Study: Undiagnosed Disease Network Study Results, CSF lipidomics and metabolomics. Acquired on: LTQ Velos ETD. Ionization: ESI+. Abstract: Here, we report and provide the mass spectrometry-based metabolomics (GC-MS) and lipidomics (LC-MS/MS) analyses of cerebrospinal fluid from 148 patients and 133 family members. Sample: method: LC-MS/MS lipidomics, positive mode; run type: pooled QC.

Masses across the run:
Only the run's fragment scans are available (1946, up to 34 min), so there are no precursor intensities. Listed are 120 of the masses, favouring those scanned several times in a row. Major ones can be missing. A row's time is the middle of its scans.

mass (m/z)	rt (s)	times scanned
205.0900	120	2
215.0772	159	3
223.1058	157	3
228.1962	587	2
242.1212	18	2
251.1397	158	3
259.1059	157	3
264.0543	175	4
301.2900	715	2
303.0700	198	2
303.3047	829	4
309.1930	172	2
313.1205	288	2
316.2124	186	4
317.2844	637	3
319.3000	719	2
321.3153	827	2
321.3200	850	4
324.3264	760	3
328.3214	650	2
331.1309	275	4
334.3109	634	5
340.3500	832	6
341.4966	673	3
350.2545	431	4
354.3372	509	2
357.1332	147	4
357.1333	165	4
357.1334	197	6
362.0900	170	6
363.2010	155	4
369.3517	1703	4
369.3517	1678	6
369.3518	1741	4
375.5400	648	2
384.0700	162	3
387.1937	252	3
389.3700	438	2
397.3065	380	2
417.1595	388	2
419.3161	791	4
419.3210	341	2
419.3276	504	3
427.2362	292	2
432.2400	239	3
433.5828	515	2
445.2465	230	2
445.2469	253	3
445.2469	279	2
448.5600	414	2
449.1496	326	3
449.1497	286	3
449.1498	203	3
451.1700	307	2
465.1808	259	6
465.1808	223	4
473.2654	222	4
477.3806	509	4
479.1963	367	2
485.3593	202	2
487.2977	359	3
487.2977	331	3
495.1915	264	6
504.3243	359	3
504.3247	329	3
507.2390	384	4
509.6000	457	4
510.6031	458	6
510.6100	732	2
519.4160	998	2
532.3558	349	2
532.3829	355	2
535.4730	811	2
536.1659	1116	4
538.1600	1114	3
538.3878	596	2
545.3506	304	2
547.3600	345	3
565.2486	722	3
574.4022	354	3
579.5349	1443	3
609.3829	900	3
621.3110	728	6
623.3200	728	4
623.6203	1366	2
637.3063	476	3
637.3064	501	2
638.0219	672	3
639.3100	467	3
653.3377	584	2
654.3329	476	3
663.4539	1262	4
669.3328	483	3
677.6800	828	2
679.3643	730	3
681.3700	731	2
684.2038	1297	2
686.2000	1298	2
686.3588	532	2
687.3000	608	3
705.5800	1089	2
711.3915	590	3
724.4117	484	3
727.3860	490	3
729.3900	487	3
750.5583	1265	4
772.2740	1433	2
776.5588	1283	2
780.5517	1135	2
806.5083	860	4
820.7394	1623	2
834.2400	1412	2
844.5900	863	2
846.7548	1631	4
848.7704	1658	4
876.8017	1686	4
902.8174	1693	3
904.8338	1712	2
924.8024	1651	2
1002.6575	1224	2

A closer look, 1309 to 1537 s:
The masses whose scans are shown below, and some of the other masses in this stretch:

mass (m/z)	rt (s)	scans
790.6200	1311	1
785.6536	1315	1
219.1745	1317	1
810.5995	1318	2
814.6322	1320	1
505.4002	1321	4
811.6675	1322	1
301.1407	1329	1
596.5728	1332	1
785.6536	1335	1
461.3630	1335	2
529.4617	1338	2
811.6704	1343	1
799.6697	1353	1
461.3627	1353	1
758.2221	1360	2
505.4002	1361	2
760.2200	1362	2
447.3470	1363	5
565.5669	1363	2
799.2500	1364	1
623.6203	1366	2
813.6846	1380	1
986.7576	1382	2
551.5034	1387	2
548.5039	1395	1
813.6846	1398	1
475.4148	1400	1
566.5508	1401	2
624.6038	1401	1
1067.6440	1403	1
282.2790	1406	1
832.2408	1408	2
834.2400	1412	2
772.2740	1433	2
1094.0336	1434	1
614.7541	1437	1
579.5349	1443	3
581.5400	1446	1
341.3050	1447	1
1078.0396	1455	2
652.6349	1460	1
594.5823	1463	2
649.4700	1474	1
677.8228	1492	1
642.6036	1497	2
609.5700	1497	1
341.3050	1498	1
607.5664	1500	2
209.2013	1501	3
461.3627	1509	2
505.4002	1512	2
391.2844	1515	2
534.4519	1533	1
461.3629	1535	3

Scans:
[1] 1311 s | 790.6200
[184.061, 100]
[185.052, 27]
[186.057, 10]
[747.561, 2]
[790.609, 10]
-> Tentative composition C47H84NO8+.

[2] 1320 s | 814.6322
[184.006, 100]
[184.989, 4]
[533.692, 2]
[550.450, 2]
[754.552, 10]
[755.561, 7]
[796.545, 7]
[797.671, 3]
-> Tentative composition C46H89NO8P+. A better scan would help confirm this.

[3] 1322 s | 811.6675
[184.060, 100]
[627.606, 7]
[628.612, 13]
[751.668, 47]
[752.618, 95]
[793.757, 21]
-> Tentative composition C47H92N2O6P+. A better scan would help confirm this.

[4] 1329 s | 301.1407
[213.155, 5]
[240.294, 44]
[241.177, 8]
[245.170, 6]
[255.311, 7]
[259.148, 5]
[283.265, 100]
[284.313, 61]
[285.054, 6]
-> Tentative composition C16H22NaO4+. A better scan would help confirm this.

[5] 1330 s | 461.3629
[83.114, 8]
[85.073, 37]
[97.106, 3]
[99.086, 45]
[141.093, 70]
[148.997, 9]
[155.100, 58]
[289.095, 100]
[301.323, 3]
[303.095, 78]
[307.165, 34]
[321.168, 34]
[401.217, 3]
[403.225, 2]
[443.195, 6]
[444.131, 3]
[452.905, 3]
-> Composition C29H49O4+; not identified further. A better scan would help confirm this. Much of the strong signal is not assigned to this ion.

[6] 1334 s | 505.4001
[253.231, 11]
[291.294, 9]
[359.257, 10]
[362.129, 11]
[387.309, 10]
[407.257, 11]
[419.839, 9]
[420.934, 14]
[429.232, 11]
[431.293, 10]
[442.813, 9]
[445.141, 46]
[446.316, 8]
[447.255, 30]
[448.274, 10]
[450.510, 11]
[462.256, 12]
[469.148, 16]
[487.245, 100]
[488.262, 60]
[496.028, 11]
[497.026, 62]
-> Tentative composition C30H53N2O4+. A better scan would help confirm this. Much of the strong signal is not assigned to this ion.

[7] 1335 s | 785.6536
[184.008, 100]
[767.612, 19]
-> Probably SM 40:2;O2, C45H89N2O6P, as [M+H]+. A better scan would help confirm this.

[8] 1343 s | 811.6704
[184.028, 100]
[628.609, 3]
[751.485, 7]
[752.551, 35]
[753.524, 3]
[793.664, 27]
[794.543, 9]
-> Probably SM 42:3;O2, C47H91N2O6P, as [M+H]+. A better scan would help confirm this.

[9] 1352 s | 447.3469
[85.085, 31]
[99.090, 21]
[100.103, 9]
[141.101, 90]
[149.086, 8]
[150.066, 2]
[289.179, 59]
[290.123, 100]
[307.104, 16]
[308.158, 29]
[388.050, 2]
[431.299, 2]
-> C28H47O4+; most likely C28H46O4 as [M+H]+. No structure assigned. Much of the strong signal is not assigned to this ion.

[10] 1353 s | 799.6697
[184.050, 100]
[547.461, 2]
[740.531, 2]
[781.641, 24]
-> Probably SM 41:2;O2, C46H91N2O6P, as [M+H]+. A better scan would help confirm this.

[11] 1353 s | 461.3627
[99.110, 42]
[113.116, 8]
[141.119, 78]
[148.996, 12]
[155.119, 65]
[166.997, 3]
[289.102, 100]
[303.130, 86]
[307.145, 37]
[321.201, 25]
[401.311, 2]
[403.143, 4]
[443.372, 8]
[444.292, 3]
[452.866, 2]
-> Tentative composition C29H49O4+. A better scan would help confirm this. Much of the strong signal is not assigned to this ion.

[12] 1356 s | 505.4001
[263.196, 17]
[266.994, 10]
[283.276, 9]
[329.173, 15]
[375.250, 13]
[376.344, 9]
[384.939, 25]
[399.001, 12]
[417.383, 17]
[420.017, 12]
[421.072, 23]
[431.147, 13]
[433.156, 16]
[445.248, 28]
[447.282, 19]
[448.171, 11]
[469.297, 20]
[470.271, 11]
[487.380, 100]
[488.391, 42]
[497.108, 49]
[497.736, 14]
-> Tentative composition C30H53N2O4+. A better scan would help confirm this.

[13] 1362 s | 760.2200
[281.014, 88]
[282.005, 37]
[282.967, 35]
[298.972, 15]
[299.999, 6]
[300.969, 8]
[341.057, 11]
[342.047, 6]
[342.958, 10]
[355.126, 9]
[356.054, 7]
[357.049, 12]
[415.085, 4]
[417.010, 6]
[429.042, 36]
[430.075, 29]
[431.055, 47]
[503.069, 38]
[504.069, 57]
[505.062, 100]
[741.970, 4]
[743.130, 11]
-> Reads as siloxane background ion. A better scan would help confirm this.

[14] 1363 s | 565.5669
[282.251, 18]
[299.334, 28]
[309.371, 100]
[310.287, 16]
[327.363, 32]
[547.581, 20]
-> Composition C36H73N2O2+; not identified further. A better scan would help confirm this. Much of the strong signal is not assigned to this ion.

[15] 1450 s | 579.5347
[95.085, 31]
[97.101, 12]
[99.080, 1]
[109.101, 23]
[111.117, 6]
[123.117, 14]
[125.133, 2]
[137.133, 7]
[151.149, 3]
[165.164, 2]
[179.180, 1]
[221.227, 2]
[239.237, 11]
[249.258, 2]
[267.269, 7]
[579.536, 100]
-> Composition C37H71O4+; not identified further.

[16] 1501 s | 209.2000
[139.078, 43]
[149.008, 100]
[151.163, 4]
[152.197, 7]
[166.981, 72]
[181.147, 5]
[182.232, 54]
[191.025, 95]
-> Reads as siloxane background ion. A better scan would help confirm this.

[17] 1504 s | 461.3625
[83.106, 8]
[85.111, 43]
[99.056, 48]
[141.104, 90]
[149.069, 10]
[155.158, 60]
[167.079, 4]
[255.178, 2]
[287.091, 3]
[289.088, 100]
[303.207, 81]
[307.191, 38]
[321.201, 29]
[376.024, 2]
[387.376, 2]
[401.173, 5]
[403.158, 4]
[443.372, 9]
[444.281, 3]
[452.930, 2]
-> Composition C29H49O4+; not identified further. A better scan would help confirm this. Much of the strong signal is not assigned to this ion.

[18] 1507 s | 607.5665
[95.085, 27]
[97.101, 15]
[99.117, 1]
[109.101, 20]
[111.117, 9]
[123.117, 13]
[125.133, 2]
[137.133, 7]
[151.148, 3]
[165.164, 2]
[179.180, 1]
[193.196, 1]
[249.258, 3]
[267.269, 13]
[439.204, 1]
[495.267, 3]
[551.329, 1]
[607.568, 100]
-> Composition C39H75O4+; not identified further.

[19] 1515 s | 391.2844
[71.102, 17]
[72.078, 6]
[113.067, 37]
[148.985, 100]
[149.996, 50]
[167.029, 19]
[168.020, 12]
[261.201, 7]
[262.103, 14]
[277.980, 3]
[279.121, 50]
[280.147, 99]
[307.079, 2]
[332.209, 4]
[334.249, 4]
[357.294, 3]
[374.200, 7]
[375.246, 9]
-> Tentative composition C24H39O4+. A better scan would help confirm this. Much of the strong signal is not assigned to this ion.

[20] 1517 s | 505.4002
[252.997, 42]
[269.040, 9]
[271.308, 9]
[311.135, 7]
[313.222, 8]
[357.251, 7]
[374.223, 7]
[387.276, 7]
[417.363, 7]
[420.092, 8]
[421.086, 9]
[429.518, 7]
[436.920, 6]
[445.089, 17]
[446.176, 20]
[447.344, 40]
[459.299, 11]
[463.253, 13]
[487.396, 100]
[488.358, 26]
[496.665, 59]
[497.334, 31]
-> Tentative composition C30H53N2O4+. A better scan would help confirm this.

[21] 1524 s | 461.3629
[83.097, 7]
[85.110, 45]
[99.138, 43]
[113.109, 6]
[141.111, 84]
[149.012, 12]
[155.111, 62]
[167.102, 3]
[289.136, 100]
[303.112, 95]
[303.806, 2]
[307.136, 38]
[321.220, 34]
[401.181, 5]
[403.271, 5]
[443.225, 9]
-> Composition C29H49O4+; not identified further. A better scan would help confirm this. Much of the strong signal is not assigned to this ion.

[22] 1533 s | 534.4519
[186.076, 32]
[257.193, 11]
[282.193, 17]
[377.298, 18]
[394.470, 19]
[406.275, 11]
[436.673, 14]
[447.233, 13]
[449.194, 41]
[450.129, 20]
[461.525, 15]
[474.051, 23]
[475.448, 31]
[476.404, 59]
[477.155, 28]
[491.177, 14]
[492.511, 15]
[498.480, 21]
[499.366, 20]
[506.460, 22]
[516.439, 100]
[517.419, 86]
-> Tentative composition C33H60NO4+.

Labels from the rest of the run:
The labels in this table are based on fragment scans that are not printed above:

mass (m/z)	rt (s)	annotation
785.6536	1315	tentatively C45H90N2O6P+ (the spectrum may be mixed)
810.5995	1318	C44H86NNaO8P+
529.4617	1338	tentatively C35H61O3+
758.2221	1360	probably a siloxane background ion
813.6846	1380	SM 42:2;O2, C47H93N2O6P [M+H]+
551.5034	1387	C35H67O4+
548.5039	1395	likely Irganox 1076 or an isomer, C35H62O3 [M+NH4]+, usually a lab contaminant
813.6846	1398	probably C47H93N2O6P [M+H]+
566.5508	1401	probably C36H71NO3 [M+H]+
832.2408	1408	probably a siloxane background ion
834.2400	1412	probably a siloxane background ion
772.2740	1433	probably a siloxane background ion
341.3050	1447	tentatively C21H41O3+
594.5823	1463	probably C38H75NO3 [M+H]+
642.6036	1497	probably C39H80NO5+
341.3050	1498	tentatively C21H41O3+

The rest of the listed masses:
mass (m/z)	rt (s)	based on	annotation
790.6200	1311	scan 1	tentatively C47H84NO8+
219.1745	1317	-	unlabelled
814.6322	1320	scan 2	tentatively C46H89NO8P+
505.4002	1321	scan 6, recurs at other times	tentatively C30H53N2O4+ (the spectrum may be mixed) (perhaps background, or a peak's tail)
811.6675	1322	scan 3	tentatively C47H92N2O6P+
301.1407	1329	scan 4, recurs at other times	tentatively C16H22NaO4+ (perhaps background, or a peak's tail)
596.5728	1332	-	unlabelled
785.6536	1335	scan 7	likely SM 40:2;O2, C45H89N2O6P [M+H]+
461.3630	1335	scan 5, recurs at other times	probably C29H49O4+ (the spectrum may be mixed) (perhaps background, or a peak's tail)
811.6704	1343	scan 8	likely SM 42:3;O2, C47H91N2O6P [M+H]+
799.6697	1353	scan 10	likely SM 41:2;O2, C46H91N2O6P [M+H]+
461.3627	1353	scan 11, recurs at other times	tentatively C29H49O4+ (the spectrum may be mixed) (perhaps background, or a peak's tail)
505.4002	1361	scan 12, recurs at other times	tentatively C30H53N2O4+ (perhaps background, or a peak's tail)
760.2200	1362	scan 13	probably a siloxane background ion
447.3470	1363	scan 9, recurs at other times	probably C28H46O4 [M+H]+ (the spectrum may be mixed) (perhaps background, or a peak's tail)
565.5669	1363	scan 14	probably C36H73N2O2+ (the spectrum may be mixed)
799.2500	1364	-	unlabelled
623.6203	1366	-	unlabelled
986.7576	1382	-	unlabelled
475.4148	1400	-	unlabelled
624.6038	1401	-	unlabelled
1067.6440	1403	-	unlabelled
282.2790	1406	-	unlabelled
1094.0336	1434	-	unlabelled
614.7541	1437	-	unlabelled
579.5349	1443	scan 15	C37H71O4+
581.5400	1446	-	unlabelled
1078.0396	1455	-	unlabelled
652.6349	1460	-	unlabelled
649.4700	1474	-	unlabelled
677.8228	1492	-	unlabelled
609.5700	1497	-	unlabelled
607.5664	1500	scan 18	C39H75O4+
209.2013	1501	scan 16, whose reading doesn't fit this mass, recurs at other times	unlabelled (perhaps background, or a peak's tail)
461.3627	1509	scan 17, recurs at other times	probably C29H49O4+ (the spectrum may be mixed) (perhaps background, or a peak's tail)
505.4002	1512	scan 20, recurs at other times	tentatively C30H53N2O4+ (perhaps background, or a peak's tail)
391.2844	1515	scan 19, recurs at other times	tentatively C24H39O4+ (the spectrum may be mixed) (perhaps background, or a peak's tail)
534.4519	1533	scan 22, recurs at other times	tentatively C33H60NO4+ (perhaps background, or a peak's tail)
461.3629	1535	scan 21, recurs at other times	probably C29H49O4+ (the spectrum may be mixed) (perhaps background, or a peak's tail)